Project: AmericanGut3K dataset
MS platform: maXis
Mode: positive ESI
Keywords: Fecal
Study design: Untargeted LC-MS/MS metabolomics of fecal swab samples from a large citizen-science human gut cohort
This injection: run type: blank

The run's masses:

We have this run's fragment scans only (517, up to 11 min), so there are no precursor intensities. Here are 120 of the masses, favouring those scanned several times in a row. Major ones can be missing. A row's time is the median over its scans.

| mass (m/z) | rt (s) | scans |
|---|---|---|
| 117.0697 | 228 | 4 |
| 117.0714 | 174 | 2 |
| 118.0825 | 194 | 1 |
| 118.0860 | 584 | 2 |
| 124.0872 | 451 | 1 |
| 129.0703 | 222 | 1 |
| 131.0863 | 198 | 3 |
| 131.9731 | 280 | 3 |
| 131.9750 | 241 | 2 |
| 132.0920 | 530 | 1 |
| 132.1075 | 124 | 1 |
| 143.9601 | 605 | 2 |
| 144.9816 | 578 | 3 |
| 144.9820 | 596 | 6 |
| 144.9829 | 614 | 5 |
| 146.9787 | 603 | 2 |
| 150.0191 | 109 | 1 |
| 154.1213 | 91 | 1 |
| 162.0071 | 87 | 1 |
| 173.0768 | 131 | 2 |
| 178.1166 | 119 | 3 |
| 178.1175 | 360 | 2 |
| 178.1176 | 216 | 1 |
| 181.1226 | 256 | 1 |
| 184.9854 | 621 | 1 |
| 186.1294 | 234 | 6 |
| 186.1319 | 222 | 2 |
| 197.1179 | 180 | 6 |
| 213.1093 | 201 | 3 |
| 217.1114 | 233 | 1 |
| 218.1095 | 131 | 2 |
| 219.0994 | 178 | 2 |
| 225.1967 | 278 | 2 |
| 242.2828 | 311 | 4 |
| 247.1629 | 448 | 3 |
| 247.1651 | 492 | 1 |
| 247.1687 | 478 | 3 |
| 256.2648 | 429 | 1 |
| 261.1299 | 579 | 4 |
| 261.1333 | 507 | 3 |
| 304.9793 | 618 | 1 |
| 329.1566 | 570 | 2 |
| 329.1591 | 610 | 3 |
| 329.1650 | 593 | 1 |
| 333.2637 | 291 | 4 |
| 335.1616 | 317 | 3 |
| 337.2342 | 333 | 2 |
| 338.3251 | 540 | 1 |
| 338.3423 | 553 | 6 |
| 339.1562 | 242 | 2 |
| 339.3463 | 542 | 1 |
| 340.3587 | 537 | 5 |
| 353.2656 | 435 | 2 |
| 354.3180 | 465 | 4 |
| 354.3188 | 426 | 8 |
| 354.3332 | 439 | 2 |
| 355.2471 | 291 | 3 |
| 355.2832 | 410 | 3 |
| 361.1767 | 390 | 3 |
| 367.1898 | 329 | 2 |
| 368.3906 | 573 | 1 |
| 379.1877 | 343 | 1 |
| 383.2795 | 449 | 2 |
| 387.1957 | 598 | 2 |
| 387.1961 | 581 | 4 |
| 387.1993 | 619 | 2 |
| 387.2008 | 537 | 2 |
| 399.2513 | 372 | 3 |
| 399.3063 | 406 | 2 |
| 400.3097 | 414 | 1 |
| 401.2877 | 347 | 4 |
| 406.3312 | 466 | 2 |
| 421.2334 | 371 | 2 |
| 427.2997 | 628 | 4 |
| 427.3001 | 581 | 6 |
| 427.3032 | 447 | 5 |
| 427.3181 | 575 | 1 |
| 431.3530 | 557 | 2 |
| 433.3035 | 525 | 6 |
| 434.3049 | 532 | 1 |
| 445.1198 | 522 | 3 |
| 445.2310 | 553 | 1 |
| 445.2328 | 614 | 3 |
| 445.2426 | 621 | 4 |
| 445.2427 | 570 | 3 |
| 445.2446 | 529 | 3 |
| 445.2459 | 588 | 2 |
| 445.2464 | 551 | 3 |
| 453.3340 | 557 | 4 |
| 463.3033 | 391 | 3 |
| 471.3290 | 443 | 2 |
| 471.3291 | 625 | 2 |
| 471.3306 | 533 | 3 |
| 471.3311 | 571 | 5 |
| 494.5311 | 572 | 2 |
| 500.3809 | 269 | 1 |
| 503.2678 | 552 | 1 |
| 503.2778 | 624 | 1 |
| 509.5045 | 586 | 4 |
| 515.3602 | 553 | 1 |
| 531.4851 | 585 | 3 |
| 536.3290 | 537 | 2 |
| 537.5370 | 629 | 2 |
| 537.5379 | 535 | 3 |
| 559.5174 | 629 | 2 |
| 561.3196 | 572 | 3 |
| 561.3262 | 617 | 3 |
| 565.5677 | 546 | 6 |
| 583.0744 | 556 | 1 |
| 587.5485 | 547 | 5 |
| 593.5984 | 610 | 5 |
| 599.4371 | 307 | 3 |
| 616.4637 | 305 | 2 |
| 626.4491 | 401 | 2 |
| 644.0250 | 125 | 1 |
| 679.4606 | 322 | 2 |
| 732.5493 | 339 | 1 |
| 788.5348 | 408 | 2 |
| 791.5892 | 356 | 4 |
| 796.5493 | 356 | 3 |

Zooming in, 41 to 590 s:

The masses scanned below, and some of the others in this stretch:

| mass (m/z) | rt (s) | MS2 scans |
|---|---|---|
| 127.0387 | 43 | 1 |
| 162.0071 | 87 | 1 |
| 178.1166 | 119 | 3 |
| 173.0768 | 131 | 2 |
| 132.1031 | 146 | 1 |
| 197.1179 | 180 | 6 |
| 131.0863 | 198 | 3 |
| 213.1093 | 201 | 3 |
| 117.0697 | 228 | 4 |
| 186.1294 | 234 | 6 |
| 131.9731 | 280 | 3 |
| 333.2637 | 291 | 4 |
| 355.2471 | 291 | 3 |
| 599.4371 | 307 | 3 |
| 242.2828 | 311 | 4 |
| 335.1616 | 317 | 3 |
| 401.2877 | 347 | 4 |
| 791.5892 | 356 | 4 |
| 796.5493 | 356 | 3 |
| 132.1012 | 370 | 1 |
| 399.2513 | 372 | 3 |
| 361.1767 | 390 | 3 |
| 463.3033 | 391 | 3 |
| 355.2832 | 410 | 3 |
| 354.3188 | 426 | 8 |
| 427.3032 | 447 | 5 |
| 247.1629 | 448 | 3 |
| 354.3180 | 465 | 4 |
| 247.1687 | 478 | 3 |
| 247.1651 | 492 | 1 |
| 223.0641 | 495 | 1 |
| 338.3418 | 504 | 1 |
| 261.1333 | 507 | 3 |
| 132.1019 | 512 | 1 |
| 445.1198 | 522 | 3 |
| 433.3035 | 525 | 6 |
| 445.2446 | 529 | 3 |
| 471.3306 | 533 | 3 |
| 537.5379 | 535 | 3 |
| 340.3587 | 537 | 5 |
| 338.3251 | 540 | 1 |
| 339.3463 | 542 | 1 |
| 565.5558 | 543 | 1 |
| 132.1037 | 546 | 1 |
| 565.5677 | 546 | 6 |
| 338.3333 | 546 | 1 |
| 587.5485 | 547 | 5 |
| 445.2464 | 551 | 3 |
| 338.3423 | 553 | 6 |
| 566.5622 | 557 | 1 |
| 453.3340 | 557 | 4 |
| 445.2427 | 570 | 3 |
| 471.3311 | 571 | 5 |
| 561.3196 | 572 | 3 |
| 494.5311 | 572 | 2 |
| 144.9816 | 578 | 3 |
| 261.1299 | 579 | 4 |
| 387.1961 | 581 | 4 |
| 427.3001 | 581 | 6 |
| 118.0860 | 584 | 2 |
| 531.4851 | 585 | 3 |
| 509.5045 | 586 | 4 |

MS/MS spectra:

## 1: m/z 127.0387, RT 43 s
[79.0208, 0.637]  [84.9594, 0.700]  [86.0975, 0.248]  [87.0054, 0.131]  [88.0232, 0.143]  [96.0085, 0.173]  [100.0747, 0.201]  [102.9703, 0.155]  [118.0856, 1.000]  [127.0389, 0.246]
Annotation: Low-mass fragments fit 96.0085 C4H2NO2+. No formula scored well. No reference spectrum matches.

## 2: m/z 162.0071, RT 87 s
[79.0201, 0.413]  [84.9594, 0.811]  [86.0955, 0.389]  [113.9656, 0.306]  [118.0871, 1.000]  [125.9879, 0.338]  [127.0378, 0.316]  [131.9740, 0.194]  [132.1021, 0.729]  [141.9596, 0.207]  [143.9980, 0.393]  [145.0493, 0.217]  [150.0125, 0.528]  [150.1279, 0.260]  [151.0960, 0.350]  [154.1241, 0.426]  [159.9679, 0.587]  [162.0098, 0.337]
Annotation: No formula scored well. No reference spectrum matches.

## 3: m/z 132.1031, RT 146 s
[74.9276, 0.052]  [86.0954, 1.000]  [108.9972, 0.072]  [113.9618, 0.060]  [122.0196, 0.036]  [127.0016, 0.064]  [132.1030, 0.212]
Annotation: No formula scored well. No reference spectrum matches.

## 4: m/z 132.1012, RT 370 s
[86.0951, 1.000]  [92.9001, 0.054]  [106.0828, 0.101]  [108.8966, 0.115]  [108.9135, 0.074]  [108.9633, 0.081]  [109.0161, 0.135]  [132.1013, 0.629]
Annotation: Neutral losses: CH2O2 to 86.0951. Best ion formula, uncertain: C6H14NO2+. A better scan would help confirm this.

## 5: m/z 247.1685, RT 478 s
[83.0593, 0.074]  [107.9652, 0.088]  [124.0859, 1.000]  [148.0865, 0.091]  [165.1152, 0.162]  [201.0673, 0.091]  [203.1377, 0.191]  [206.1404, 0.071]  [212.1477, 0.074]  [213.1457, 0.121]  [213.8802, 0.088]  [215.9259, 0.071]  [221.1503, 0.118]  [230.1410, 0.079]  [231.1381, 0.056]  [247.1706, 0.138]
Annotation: Best ion formula, uncertain: C16H23O2+. This spectrum alone may not be enough to confirm it. Much of the strong signal is not assigned to this ion.

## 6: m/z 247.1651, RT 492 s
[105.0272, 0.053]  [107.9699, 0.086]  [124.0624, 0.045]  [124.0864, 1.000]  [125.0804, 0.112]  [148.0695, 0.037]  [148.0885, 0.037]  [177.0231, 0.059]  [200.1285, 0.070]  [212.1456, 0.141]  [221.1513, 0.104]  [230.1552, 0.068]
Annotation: Best ion formula, uncertain: C12H19N6+.

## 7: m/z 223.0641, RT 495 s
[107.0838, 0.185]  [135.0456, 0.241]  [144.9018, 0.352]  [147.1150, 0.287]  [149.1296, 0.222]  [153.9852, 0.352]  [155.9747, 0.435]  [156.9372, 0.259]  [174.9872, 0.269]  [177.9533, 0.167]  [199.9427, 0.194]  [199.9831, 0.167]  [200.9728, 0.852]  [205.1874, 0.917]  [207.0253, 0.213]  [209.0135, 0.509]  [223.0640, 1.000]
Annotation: Best ion formula, uncertain: C9H19S3+. A better scan would help confirm this. Much of the strong signal is not assigned to this ion.

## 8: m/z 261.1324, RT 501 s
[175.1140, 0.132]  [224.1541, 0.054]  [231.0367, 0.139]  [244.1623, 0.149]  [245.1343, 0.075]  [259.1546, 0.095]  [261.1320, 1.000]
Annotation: Best ion formula, uncertain: C12H21O6+.

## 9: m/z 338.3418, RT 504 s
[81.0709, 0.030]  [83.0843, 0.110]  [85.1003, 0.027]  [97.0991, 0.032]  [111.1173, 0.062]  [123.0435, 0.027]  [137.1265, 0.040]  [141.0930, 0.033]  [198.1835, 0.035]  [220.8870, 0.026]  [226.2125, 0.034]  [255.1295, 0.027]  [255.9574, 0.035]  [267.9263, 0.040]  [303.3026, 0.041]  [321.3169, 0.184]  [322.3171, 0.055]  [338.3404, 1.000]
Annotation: The ion is C22H44NO+.

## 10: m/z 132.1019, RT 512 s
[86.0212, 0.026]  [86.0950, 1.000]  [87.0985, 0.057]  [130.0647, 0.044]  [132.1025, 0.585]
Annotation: Best ion formula, uncertain: C6H14NO2+. A better scan would help confirm this.

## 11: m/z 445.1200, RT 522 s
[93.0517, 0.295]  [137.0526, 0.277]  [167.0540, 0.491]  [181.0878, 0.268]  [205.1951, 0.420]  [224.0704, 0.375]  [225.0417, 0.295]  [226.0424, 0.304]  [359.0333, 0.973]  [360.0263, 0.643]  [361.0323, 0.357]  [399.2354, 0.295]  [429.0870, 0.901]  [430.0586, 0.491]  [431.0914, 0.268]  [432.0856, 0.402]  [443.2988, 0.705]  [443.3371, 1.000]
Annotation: Best ion formula, uncertain: C20H26KN2O5S+. A better scan would help confirm this.

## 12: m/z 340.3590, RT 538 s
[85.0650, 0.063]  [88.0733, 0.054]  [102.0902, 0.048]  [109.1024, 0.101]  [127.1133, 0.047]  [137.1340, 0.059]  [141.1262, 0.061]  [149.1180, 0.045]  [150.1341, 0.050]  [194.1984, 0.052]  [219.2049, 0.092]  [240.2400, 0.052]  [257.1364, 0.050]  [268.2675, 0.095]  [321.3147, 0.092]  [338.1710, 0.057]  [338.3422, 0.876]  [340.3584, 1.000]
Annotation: Best ion formula, uncertain: C22H46NO+. A better scan would help confirm this.

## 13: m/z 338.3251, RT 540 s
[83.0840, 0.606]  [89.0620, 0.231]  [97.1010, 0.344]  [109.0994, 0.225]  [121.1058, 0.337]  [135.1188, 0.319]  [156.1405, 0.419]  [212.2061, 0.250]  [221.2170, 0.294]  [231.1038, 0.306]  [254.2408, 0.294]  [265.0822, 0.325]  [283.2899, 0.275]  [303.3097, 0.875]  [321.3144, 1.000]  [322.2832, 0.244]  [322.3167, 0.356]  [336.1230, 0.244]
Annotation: Low-mass fragments fit 97.1010 C7H13+. No formula scored well. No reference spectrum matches.

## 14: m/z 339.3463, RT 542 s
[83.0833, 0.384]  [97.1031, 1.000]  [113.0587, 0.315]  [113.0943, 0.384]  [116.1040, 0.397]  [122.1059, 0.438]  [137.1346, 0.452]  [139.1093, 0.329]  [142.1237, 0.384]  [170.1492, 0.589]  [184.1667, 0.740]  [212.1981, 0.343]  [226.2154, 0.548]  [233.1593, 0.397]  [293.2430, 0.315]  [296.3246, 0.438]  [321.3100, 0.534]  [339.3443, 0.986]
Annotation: Best ion formula, uncertain: C22H44NO+. What was isolated is the M+1 isotope of that ion.

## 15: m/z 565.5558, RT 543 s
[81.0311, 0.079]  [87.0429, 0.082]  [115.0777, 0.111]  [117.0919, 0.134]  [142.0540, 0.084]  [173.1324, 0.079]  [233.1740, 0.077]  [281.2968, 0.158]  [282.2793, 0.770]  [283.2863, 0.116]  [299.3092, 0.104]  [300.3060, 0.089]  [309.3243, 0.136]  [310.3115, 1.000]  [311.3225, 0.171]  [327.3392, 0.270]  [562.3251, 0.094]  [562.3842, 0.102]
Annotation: Low-mass fragments fit 173.1324 C13H17+, 87.0429 C4H7O2+. No formula scored well. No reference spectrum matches.

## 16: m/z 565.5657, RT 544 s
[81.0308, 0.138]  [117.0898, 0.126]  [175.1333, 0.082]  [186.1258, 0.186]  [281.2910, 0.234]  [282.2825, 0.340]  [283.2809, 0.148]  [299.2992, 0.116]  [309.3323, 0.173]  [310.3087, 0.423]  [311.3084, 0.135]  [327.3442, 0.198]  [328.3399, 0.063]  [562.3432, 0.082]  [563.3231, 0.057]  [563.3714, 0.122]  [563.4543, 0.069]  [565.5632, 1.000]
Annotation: The ion is C36H73N2O2+. A better scan would help confirm this.

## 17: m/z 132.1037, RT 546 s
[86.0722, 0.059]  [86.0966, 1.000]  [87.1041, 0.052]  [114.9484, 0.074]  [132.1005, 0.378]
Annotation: Likely formula C6H13NO2 ([M+H]+, ion C6H14NO2+). Likely class: Carboxylic acids and derivatives.

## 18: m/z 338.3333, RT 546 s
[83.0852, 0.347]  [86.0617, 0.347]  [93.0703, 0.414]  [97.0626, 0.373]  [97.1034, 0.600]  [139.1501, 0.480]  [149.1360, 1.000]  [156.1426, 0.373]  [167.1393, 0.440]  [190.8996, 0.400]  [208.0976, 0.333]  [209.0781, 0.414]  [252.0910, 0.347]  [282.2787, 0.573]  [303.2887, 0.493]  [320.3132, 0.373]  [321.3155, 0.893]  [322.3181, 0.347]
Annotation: Low-mass fragments fit 93.0703 C7H9+, 83.0852 C6H11+. No formula scored well. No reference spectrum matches.

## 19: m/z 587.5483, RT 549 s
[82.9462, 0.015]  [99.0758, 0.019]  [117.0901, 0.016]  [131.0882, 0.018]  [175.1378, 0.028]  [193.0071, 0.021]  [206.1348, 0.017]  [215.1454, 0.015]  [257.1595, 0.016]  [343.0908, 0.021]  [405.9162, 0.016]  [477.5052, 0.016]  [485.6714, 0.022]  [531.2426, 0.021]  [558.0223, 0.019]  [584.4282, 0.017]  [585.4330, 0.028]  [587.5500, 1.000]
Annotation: Best ion formula, uncertain: C36H72N2NaO2+. This ion alone may not settle the call.

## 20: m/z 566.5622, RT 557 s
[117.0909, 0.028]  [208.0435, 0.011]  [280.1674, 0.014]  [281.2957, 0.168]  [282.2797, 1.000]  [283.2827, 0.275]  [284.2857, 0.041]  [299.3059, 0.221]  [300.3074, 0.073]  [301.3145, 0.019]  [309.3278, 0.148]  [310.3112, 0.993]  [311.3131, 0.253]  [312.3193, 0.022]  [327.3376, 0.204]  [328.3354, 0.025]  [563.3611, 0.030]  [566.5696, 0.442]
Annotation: Ranked ion formulas (unconfirmed): C35H72N3O2+, score 0.15. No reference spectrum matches.

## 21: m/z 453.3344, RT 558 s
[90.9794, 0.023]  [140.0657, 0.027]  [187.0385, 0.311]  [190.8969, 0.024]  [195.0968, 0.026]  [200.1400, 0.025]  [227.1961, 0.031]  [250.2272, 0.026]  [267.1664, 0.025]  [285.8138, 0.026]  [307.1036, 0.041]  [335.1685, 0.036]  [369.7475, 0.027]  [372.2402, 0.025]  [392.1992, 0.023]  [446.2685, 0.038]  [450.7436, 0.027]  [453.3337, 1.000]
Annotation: Best ion formula, uncertain: C30H45O3+. A better scan would help confirm this.

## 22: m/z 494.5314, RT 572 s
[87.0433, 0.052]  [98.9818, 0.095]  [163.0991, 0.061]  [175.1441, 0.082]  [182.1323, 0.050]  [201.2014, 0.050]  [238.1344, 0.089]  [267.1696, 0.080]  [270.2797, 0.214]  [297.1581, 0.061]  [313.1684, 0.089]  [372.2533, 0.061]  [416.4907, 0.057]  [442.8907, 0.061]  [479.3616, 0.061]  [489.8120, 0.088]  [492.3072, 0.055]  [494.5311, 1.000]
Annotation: Low-mass fragments fit 87.0433 C4H7O2+. No formula scored well. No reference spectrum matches.

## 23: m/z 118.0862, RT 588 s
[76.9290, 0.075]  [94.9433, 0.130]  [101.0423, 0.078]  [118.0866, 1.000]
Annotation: The ion is C5H12NO2+.

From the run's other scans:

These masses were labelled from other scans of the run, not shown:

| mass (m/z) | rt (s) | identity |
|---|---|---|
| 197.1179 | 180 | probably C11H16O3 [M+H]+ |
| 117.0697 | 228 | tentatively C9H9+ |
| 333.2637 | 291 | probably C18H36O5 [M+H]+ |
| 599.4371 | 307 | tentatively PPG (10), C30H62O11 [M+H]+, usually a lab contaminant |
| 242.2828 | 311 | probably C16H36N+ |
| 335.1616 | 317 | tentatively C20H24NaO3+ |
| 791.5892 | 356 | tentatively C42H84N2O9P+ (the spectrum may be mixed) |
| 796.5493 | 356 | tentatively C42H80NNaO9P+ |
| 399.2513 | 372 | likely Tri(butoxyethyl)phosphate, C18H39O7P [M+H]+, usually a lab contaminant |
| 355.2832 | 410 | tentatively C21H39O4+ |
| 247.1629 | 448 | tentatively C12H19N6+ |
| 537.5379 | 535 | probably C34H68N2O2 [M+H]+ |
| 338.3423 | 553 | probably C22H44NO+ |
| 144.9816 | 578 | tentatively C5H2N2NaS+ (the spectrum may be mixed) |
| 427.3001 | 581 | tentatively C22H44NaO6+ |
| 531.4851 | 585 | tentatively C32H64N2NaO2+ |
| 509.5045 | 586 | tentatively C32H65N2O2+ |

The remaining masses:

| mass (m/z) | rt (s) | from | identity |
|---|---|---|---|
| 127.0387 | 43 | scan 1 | unlabelled |
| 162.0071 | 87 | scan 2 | unlabelled |
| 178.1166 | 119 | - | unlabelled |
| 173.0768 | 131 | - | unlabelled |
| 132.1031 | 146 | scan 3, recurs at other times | unlabelled (perhaps background, or a peak's tail) |
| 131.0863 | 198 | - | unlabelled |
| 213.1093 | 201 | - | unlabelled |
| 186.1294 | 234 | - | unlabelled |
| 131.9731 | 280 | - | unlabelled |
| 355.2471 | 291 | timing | probably [M+Na]+ of the molecule that gives 333.2637 (C18H36O5) |
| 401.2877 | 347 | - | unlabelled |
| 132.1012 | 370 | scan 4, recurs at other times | tentatively C6H14NO2+ (perhaps background, or a peak's tail) |
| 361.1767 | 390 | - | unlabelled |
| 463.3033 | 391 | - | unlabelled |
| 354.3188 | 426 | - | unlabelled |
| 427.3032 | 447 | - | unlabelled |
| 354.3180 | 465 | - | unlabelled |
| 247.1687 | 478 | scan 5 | tentatively C16H23O2+ (the spectrum may be mixed) |
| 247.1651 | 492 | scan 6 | tentatively C12H19N6+ |
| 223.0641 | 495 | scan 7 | tentatively C9H19S3+ (the spectrum may be mixed) |
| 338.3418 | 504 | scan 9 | probably C22H44NO+ |
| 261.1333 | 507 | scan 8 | tentatively C12H21O6+ |
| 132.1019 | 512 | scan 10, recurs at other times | tentatively C6H14NO2+ (perhaps background, or a peak's tail) |
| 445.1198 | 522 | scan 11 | tentatively C20H26KN2O5S+ |
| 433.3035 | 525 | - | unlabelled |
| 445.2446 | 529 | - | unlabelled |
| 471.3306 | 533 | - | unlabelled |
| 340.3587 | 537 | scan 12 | tentatively C22H46NO+ |
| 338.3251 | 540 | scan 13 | unlabelled |
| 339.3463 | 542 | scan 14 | perhaps an isotope peak of C22H44NO+ |
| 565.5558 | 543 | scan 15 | unlabelled |
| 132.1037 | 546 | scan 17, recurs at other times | probably C6H13NO2 [M+H]+ (perhaps background, or a peak's tail) |
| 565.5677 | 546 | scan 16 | probably C36H73N2O2+ |
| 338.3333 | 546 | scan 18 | unlabelled |
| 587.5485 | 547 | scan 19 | tentatively C36H72N2NaO2+ |
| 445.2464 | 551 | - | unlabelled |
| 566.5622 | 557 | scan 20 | unlabelled |
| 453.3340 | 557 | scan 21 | tentatively C30H45O3+ |
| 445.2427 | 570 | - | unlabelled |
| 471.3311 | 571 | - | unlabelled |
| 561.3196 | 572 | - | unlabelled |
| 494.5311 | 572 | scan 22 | unlabelled |
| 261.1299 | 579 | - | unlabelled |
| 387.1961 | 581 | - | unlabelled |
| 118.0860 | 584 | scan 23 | probably C5H12NO2+ |

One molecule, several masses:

- At 291 s, 2 masses probably come from one molecule, C18H36O5: 333.2637 [M+H]+ and 355.2471 [M+Na]+.